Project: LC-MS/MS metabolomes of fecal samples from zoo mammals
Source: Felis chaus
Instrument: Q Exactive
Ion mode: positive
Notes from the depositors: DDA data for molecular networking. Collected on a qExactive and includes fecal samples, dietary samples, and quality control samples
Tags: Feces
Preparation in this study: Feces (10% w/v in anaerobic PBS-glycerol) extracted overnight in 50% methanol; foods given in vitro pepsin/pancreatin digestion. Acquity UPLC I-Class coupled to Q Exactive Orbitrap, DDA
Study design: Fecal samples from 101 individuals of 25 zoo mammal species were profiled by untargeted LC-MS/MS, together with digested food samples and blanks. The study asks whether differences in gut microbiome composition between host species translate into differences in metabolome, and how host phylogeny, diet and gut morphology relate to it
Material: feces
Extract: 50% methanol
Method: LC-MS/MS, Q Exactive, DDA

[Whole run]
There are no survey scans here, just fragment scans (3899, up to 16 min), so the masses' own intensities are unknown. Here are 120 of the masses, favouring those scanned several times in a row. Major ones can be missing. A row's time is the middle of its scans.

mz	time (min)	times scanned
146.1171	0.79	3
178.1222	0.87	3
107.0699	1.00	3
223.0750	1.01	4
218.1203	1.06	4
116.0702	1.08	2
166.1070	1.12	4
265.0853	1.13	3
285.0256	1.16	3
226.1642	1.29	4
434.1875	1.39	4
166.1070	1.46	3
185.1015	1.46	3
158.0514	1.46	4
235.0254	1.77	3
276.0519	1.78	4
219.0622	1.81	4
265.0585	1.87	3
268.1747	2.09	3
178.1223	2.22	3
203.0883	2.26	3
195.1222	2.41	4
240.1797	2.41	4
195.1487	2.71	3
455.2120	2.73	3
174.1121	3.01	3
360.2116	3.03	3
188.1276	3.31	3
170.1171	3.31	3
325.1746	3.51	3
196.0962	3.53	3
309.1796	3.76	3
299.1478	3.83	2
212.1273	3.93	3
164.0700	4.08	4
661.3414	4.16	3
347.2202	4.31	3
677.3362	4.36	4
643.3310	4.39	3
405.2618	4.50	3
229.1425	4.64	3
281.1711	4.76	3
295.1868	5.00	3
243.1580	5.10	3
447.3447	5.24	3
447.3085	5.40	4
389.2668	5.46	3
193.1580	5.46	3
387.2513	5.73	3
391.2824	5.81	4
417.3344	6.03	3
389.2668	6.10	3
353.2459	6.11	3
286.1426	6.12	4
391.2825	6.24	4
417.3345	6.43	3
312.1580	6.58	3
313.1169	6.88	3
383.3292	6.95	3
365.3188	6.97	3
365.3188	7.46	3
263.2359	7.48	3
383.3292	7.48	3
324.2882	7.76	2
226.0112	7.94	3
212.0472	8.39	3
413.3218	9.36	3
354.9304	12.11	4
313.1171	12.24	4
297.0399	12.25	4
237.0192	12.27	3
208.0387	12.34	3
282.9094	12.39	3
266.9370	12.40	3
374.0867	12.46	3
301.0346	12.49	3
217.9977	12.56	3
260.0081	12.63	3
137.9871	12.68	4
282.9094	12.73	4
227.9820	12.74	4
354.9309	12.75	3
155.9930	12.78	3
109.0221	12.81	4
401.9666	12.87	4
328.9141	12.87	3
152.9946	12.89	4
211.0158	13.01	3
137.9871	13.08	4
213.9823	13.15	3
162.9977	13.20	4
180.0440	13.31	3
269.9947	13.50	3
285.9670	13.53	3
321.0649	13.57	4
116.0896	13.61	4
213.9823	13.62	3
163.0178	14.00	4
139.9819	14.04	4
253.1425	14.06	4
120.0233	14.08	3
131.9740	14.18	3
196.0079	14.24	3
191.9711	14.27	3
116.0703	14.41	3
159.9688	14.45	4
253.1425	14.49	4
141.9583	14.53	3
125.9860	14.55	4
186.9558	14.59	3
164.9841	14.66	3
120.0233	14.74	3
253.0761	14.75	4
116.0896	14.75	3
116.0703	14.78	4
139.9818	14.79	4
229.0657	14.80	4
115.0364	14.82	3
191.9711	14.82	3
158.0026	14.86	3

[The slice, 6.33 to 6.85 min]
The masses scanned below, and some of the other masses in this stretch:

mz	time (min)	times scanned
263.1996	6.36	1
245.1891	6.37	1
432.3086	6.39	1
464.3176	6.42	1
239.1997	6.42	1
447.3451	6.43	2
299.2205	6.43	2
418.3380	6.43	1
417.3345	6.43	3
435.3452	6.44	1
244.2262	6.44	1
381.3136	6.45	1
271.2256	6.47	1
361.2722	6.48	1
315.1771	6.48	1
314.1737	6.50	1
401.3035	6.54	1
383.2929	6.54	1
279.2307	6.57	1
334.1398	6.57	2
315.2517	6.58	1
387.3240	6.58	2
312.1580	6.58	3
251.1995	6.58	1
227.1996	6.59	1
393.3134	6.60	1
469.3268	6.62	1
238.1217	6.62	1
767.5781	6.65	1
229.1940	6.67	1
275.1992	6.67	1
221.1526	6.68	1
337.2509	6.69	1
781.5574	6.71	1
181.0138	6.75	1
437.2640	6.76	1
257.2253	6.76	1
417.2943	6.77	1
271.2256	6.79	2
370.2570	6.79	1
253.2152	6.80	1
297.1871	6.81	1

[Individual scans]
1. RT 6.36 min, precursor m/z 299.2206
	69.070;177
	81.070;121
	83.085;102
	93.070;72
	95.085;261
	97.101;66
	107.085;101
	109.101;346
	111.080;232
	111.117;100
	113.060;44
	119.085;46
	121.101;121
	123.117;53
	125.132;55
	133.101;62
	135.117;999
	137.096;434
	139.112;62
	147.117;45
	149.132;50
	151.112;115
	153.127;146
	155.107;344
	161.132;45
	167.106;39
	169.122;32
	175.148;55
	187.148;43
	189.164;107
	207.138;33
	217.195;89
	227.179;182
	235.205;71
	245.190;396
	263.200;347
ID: Ion formula C17H31O4+; adduct and structure open. Estimated probability 1.00.
Fragment ions: 263.200 = C17H27O2+ (2 H2O lost); 245.190 = C17H25O+ (3 H2O lost); 235.205 = C16H27O+ (CH2O2 + H2O lost); 227.179 = C17H23+; 217.195 = C16H25+; 189.164 = C14H21+; 187.148 = C14H19+; 161.132 = C12H17+; 155.107 = C9H15O2+; 153.127 = C10H17O+; 151.112 = C10H15O+; 149.132 = C11H17+; 147.117 = C11H15+; 139.112 = C9H15O+; 137.096 = C9H13O+; 135.117 = C10H15+; 133.101 = C10H13+; 125.132 = C9H17+; 123.117 = C9H15+; 121.101 = C9H13+; 119.085 = C9H11+; 113.060 = C6H9O2+; 111.117 = C8H15+; 111.080 = C7H11O+; 109.101 = C8H13+; 107.085 = C8H11+; 97.101 = C7H13+; 95.085 = C7H11+; 93.070 = C7H9+; 83.085 = C6H11+; 81.070 = C6H9+; 69.070 = C5H9+

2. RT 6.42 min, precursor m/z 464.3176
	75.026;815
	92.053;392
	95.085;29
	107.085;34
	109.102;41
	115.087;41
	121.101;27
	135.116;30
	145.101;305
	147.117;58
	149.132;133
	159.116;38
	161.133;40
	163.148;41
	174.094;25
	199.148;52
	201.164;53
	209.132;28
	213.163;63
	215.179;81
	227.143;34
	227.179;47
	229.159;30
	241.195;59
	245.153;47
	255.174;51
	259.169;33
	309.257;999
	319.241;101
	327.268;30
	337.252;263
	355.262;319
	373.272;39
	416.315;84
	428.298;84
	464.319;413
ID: Likely formula C27H45NO3S ([M+H]+, ion C27H46NO3S+). Estimated probability 0.89. Likely class: Steroids and steroid derivatives.
Ranked candidates for C27H45NO3S [M+H]+: CSCCNC(=O)CCC(C)C1CCC2C3CCC4CC(O)CCC4(C)C3CC(=O)C12C (in silico): 12%; none of these: 88%
Fragment ions: 464.319 = C27H46NO3S+ (precursor); 428.298 = C27H42NOS+ (2 H2O lost); 416.315 = C26H42NO3+ (CH4S lost); 355.262 = C24H35O2+; 337.252 = C24H33O+; 319.241 = C24H31+; 309.257 = C23H33+; 255.174 = C18H23O+; 245.153 = C16H21O2+; 241.195 = C18H25+; 227.179 = C17H23+; 215.179 = C16H23+; 213.163 = C16H21+; 201.164 = C15H21+; 199.148 = C15H19+; 163.148 = C12H19+; 149.132 = C11H17+; 147.117 = C11H15+; 145.101 = C11H13+; 109.102 = C8H13+; 92.053 = C3H10NS+; 75.026 = C3H7S+

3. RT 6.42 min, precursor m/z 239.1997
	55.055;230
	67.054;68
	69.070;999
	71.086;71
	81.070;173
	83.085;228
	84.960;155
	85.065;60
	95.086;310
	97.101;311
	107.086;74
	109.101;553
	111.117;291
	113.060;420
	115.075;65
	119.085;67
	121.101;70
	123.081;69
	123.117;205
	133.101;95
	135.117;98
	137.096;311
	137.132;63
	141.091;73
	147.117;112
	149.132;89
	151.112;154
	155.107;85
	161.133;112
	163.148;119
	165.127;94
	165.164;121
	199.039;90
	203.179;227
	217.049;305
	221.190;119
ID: Ion formula C15H27O2+; adduct and structure open. Estimated probability 1.00.
Fragment ions: 221.190 = C15H25O+ (H2O lost); 203.179 = C15H23+ (2 H2O lost); 165.164 = C12H21+ (C3H6O2 lost); 165.127 = C11H17O+ (C4H10O lost); 163.148 = C12H19+ (C3H8O2 lost); 161.133 = C12H17+; 155.107 = C9H15O2+ (C6H12 lost); 151.112 = C10H15O+ (C5H12O lost); 149.132 = C11H17+ (C4H10O2 lost); 141.091 = C8H13O2+ (C7H14 lost); 137.132 = C10H17+; 137.096 = C9H13O+; 135.117 = C10H15+; 123.117 = C9H15+; 123.081 = C8H11O+; 121.101 = C9H13+; 119.085 = C9H11+; 115.075 = C6H11O2+; 113.060 = C6H9O2+; 111.117 = C8H15+; 109.101 = C8H13+; 107.086 = C8H11+; 97.101 = C7H13+; 95.086 = C7H11+; 85.065 = C5H9O+; 83.085 = C6H11+; 81.070 = C6H9+; 71.086 = C5H11+; 69.070 = C5H9+; 67.054 = C5H7+; 55.055 = C4H7+

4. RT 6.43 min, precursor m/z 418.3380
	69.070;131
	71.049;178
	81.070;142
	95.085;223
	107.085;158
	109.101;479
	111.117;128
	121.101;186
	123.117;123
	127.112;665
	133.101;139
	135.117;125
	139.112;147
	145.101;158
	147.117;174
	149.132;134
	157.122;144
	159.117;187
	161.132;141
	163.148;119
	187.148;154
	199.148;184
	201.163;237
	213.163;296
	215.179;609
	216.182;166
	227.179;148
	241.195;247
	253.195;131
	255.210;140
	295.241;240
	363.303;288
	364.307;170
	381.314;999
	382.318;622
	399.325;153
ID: Ion formula C27H45O3+; adduct and structure open. What was isolated is the M+1 isotope of that ion. Estimated probability 0.97.

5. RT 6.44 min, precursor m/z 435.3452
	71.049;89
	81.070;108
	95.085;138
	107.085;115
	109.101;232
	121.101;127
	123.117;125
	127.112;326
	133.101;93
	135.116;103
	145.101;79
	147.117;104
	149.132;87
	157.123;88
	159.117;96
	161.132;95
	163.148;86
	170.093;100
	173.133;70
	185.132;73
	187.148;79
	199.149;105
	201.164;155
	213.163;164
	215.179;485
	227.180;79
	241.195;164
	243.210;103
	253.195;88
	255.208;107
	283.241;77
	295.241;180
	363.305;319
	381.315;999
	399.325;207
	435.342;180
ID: Ion formula C27H47O4+; adduct and structure open. Estimated probability 1.00. Likely class: Steroids and steroid derivatives.
Fragment ions: 435.342 = C27H47O4+ (precursor); 399.325 = C27H43O2+ (2 H2O lost); 381.315 = C27H41O+ (3 H2O lost); 363.305 = C27H39+; 243.210 = C18H27+; 227.180 = C17H23+; 215.179 = C16H23+; 213.163 = C16H21+; 201.164 = C15H21+; 199.149 = C15H19+; 187.148 = C14H19+; 185.132 = C14H17+; 173.133 = C13H17+; 163.148 = C12H19+; 161.132 = C12H17+; 159.117 = C12H15+; 157.123 = C9H17O2+; 149.132 = C11H17+; 147.117 = C11H15+; 145.101 = C11H13+; 135.116 = C10H15+; 133.101 = C10H13+; 127.112 = C8H15O+; 123.117 = C9H15+; 121.101 = C9H13+; 109.101 = C8H13+; 107.085 = C8H11+; 95.085 = C7H11+; 81.070 = C6H9+; 71.049 = C4H7O+

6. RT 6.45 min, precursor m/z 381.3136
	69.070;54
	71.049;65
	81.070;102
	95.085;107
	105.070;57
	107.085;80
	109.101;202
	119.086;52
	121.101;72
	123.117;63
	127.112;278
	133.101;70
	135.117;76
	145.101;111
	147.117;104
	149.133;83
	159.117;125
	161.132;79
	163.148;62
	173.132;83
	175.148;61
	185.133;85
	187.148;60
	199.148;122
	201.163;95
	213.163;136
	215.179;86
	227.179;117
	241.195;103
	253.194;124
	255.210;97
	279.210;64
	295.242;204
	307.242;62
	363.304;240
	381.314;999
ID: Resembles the [M+H-H2O]+ spectrum of 24-oxocholesterol (LMST01010133) (CC(C)C(=O)CCC(C)C1CCC2C3CC=C4CC(O)CCC4(C)C3CCC12C, m/z 383.3308); the precursor differs by -H2. 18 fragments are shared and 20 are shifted. Ion formula C27H41O+. The formula is firmer than the structure.
Fragment ions: 381.314 = C27H41O+ (precursor); 363.304 = C27H39+ (H2O lost); 295.242 = C22H31+ (C5H10O lost); 279.210 = C21H27+; 255.210 = C19H27+; 253.194 = C19H25+; 241.195 = C18H25+; 227.179 = C17H23+; 215.179 = C16H23+; 213.163 = C16H21+; 201.163 = C15H21+; 199.148 = C15H19+; 187.148 = C14H19+; 185.133 = C14H17+; 175.148 = C13H19+; 173.132 = C13H17+; 163.148 = C12H19+; 161.132 = C12H17+; 159.117 = C12H15+; 149.133 = C11H17+; 147.117 = C11H15+; 145.101 = C11H13+; 135.117 = C10H15+; 133.101 = C10H13+; 127.112 = C8H15O+; 123.117 = C9H15+; 121.101 = C9H13+; 119.086 = C9H11+; 109.101 = C8H13+; 107.085 = C8H11+; 105.070 = C8H9+; 95.085 = C7H11+; 81.070 = C6H9+; 71.049 = C4H7O+; 69.070 = C5H9+

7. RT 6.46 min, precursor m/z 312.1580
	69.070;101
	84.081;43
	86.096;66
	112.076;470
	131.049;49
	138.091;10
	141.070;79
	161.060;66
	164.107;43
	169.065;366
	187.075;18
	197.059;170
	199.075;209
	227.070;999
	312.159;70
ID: [M+H]+ of C19H21NO3, probably Piperettine, O=C(C=CC=CC=Cc1ccc2c(c1)OCO2)N1CCCCC1. Estimated probability 0.72. Likely class: Benzodioxoles.
Ranked candidates for C19H21NO3 [M+H]+: Piperettine, O=C(C=CC=CC=Cc1ccc2c(c1)OCO2)N1CCCCC1: 72%; none of these: 28%
Fragment ions: 312.159 = C19H22NO3+ (precursor); 227.070 = C14H11O3+ from *C(=O)C=CC=CC=Cc1ccc2c(c1)OCO2; 199.075 = C13H11O2+ from *C=CC=CC=Cc1ccc2c(c1)OCO2; 197.059 = C13H9O2+; 169.065 = C12H9O+; 164.107 = C10H14NO+ from *C=CC=CC(=O)N1CCCCC1; 161.060 = C10H9O2+; 141.070 = C11H9+; 131.049 = C9H7O+; 112.076 = C6H10NO+ from *C(=O)N1CCCCC1; 86.096 = C5H12N+ from *N1CCCCC1; 84.081 = C5H10N+ tetrahydropyridinium (piperidine type); 69.070 = C5H9+

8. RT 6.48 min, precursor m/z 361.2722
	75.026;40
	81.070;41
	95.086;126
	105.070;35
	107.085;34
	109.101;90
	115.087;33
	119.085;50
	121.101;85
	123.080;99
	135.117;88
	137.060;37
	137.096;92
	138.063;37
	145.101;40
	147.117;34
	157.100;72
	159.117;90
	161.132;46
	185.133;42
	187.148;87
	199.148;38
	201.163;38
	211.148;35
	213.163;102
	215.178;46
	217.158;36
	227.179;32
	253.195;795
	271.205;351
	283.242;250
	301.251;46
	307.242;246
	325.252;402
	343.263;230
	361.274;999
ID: Ion formula C23H37O3+; adduct and structure open. Estimated probability 0.99.
Fragment ions: 361.274 = C23H37O3+ (precursor); 343.263 = C23H35O2+ (H2O lost); 325.252 = C23H33O+ (2 H2O lost); 307.242 = C23H31+ (3 H2O lost); 301.251 = C21H33O+ (C2H4O2 lost); 283.242 = C21H31+ (C2H6O3 lost); 271.205 = C19H27O+ (C4H10O2 lost); 227.179 = C17H23+; 217.158 = C15H21O+; 213.163 = C16H21+; 201.163 = C15H21+; 199.148 = C15H19+; 187.148 = C14H19+; 185.133 = C14H17+; 161.132 = C12H17+; 159.117 = C12H15+; 157.100 = C12H13+; 147.117 = C11H15+; 145.101 = C11H13+; 137.096 = C9H13O+; 137.060 = C8H9O2+; 135.117 = C10H15+; 123.080 = C8H11O+; 121.101 = C9H13+; 119.085 = C9H11+; 109.101 = C8H13+; 107.085 = C8H11+; 105.070 = C8H9+; 95.086 = C7H11+; 81.070 = C6H9+

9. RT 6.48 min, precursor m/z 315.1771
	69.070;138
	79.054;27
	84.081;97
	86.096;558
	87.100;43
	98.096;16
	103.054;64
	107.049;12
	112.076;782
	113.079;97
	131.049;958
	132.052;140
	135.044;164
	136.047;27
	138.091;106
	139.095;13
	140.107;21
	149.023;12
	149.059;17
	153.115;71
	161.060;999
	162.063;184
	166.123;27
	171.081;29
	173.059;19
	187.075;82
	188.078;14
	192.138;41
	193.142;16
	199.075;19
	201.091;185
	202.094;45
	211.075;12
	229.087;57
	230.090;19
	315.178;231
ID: Ion formula C19H24NO3+; adduct and structure open. Estimated probability 0.94. Likely class: Benzodioxoles. What was isolated is the M+1 isotope of that ion.

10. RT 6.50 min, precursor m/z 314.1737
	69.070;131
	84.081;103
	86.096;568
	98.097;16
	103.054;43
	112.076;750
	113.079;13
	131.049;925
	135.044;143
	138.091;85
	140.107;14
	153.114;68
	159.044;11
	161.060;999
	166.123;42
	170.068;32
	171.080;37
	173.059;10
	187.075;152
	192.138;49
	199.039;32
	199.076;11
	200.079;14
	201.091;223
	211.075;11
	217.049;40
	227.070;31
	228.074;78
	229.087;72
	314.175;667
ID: Ion formula C19H24NO3+; adduct and structure open. Estimated probability 1.00. Likely class: Benzodioxoles.
Fragment ions: 314.175 = C19H24NO3+ (precursor); 201.091 = C13H13O2+; 192.138 = C12H18NO+; 187.075 = C12H11O2+; 166.123 = C10H16NO+; 161.060 = C10H9O2+; 138.091 = C8H12NO+; 135.044 = C8H7O2+; 131.049 = C9H7O+; 112.076 = C6H10NO+; 103.054 = C8H7+; 86.096 = C5H12N+; 84.081 = C5H10N+; 69.070 = C5H9+

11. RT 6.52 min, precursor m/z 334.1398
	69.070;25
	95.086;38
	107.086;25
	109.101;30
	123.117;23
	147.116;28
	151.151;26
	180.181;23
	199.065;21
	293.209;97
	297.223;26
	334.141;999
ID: Elutes with scan 7, and together they fit one molecule, C19H21NO3, as [M+H]+ there and [M+Na]+ here. That would make the ion C19H21NNaO3+.

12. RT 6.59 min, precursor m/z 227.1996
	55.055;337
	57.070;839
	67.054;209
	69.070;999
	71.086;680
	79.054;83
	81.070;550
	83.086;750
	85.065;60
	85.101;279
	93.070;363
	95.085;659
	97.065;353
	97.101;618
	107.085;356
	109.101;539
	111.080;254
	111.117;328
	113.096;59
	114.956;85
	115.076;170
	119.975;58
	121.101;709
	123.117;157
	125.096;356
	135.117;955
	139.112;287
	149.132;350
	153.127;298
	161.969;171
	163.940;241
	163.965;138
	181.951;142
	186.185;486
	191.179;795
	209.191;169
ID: Ion formula C14H27O2+; adduct and structure open. Estimated probability 1.00.
Fragment ions: 209.191 = C14H25O+ (H2O lost); 191.179 = C14H23+ (2 H2O lost); 153.127 = C10H17O+ (C4H10O lost); 149.132 = C11H17+; 139.112 = C9H15O+ (C5H12O lost); 125.096 = C8H13O+; 123.117 = C9H15+; 121.101 = C9H13+; 115.076 = C6H11O2+; 113.096 = C7H13O+; 111.117 = C8H15+; 111.080 = C7H11O+; 109.101 = C8H13+; 107.085 = C8H11+; 97.101 = C7H13+; 97.065 = C6H9O+; 95.085 = C7H11+; 93.070 = C7H9+; 85.101 = C6H13+; 85.065 = C5H9O+; 83.086 = C6H11+; 81.070 = C6H9+; 79.054 = C6H7+; 71.086 = C5H11+; 69.070 = C5H9+; 67.054 = C5H7+; 57.070 = C4H9+; 55.055 = C4H7+

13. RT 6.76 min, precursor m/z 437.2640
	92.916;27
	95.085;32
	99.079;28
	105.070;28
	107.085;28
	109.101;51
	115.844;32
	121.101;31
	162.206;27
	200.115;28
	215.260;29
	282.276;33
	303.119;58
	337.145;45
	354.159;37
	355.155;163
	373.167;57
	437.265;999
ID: Ion formula probably C21H42O7P+.

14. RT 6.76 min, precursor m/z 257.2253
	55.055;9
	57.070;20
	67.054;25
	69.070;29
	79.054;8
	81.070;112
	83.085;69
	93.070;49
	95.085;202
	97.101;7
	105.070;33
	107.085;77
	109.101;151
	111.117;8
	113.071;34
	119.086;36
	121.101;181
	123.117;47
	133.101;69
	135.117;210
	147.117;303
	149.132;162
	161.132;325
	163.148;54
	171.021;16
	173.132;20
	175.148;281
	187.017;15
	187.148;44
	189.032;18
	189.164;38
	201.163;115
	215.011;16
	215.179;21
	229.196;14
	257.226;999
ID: Ion formula C19H29+; adduct and structure open. Estimated probability 1.00.
Fragment ions: 257.226 = C19H29+ (precursor); 229.196 = C17H25+ (C2H4 lost); 215.179 = C16H23+ (C3H6 lost); 201.163 = C15H21+ (C4H8 lost); 189.164 = C14H21+ (C5H8 lost); 187.148 = C14H19+ (C5H10 lost); 175.148 = C13H19+ (C6H10 lost); 173.132 = C13H17+ (C6H12 lost); 163.148 = C12H19+ (C7H10 lost); 161.132 = C12H17+ (C7H12 lost); 149.132 = C11H17+; 147.117 = C11H15+; 135.117 = C10H15+; 133.101 = C10H13+; 123.117 = C9H15+; 121.101 = C9H13+; 119.086 = C9H11+; 109.101 = C8H13+; 107.085 = C8H11+; 105.070 = C8H9+; 95.085 = C7H11+; 93.070 = C7H9+; 83.085 = C6H11+; 81.070 = C6H9+; 69.070 = C5H9+; 67.054 = C5H7+; 57.070 = C4H9+

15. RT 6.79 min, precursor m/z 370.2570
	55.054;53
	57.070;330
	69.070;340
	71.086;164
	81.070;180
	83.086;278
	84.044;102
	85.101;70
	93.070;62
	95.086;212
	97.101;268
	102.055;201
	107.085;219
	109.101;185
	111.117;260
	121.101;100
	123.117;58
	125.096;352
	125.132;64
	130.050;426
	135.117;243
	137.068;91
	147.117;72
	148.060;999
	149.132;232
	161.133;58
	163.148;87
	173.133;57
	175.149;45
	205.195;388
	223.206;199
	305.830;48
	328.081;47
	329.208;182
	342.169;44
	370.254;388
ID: Ion formula probably C20H36NO5+. Another ion of the same compound would help confirm this. Estimated probability 0.69.
Fragment ions: 370.254 = C20H36NO5+ (precursor); 223.206 = C15H27O+; 205.195 = C15H25+; 175.149 = C13H19+; 173.133 = C13H17+; 163.148 = C12H19+; 161.133 = C12H17+; 149.132 = C11H17+; 148.060 = C5H10NO4+; 147.117 = C11H15+; 135.117 = C10H15+; 130.050 = C5H8NO3+; 125.132 = C9H17+; 125.096 = C8H13O+; 123.117 = C9H15+; 121.101 = C9H13+; 111.117 = C8H15+; 109.101 = C8H13+; 107.085 = C8H11+; 102.055 = C4H8NO2+; 97.101 = C7H13+; 95.086 = C7H11+; 93.070 = C7H9+; 85.101 = C6H13+; 84.044 = C4H6NO+; 83.086 = C6H11+; 81.070 = C6H9+; 71.086 = C5H11+; 69.070 = C5H9+; 57.070 = C4H9+; 55.054 = C4H7+

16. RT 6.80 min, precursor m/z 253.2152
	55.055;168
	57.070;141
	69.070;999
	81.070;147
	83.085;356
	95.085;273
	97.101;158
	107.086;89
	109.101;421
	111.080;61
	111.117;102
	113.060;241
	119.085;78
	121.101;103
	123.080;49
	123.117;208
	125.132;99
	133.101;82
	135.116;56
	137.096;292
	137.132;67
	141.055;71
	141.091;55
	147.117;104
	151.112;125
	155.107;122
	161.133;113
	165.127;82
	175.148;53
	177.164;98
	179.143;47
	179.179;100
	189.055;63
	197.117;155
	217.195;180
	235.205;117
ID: Ion formula C16H29O2+; adduct and structure open. Estimated probability 1.00.
Fragment ions: 235.205 = C16H27O+ (H2O lost); 217.195 = C16H25+ (2 H2O lost); 179.179 = C13H23+ (C3H6O2 lost); 179.143 = C12H19O+ (C4H10O lost); 177.164 = C13H21+ (C3H8O2 lost); 175.148 = C13H19+; 165.127 = C11H17O+ (C5H12O lost); 155.107 = C9H15O2+ (C7H14 lost); 151.112 = C10H15O+; 141.091 = C8H13O2+; 137.132 = C10H17+; 137.096 = C9H13O+; 135.116 = C10H15+; 133.101 = C10H13+; 125.132 = C9H17+; 123.117 = C9H15+; 123.080 = C8H11O+; 121.101 = C9H13+; 119.085 = C9H11+; 113.060 = C6H9O2+; 111.117 = C8H15+; 111.080 = C7H11O+; 109.101 = C8H13+; 107.086 = C8H11+; 97.101 = C7H13+; 95.085 = C7H11+; 83.085 = C6H11+; 81.070 = C6H9+; 69.070 = C5H9+; 57.070 = C4H9+; 55.055 = C4H7+

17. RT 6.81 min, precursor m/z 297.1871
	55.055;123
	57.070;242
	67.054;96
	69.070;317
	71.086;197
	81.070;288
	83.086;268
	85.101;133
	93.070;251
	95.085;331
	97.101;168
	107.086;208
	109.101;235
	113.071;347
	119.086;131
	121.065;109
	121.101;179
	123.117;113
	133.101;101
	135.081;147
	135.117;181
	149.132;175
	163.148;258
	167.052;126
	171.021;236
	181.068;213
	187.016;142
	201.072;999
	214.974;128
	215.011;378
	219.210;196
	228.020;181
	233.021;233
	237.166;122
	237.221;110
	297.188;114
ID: Precursor loses C2H4O2 to 237.166. Low-mass fragments fit 163.148 C12H19+, 149.132 C11H17+, 135.117 C10H15+, 135.081 C9H11O+, 133.101 C10H13+, 123.117 C9H15+, 121.101 C9H13+, 121.065 C8H9O+, 119.086 C9H11+, 109.101 C8H13+, 107.086 C8H11+, 97.101 C7H13+, 95.085 C7H11+, 93.070 C7H9+, 85.101 C6H13+, 83.086 C6H11+, 81.070 C6H9+, 71.086 C5H11+, 69.070 C5H9+, 67.054 C5H7+, 57.070 C4H9+, 55.055 C4H7+. Formula: undetermined. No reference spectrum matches.

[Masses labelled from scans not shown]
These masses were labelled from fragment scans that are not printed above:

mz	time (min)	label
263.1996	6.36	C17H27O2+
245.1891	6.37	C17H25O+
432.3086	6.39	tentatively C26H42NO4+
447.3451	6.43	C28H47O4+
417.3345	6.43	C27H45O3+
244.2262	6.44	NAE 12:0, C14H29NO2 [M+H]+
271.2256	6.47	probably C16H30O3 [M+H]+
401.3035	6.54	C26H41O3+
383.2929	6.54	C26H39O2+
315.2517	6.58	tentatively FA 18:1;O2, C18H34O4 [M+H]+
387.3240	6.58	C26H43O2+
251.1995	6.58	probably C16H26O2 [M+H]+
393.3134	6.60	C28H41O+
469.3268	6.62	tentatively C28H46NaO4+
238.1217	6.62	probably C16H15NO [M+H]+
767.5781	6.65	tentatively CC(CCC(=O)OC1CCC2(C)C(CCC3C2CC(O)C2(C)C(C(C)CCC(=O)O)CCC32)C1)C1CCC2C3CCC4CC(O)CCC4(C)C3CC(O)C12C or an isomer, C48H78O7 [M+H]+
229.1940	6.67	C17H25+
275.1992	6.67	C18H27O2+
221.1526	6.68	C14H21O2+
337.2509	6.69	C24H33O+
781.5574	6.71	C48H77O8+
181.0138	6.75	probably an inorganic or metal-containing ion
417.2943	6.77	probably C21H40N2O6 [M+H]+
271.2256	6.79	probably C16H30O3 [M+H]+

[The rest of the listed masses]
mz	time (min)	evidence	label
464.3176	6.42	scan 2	probably C27H45NO3S [M+H]+
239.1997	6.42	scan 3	C15H27O2+
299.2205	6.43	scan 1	C17H31O4+
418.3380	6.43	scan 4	perhaps an isotope peak of C27H45O3+
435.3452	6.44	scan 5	C27H47O4+
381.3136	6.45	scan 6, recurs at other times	C27H41O+ (perhaps background, or a peak's tail)
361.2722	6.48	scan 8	C23H37O3+
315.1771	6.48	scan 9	perhaps an isotope peak of C19H24NO3+
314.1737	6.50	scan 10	C19H24NO3+
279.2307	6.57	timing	probably [M+H-2H2O]+ of the molecule that gives 315.2517 (tentatively FA 18:1;O2)
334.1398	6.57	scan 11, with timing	probably [M+Na]+ of the molecule that gives 312.1580 (likely Piperettine)
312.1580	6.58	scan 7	likely Piperettine, C19H21NO3 [M+H]+
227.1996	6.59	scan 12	C14H27O2+
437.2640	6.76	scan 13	tentatively C21H42O7P+
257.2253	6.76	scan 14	C19H29+
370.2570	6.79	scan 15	tentatively C20H36NO5+
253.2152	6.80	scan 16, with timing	probably [M+H-H2O]+ of the molecule that gives 271.2256 (C16H30O3)
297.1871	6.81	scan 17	unlabelled

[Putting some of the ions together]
- At 6.58 min, 2 masses probably come from one molecule, tentatively FA 18:1;O2 (C18H34O4): 315.2517 [M+H]+ and 279.2307 [M+H-2H2O]+.
- At 6.58 min, 2 masses probably come from one molecule, likely Piperettine (C19H21NO3): 312.1580 [M+H]+ and 334.1398 [M+Na]+.
- At 6.79 min, 2 masses probably come from one molecule, C16H30O3: 271.2256 [M+H]+ and 253.2152 [M+H-H2O]+.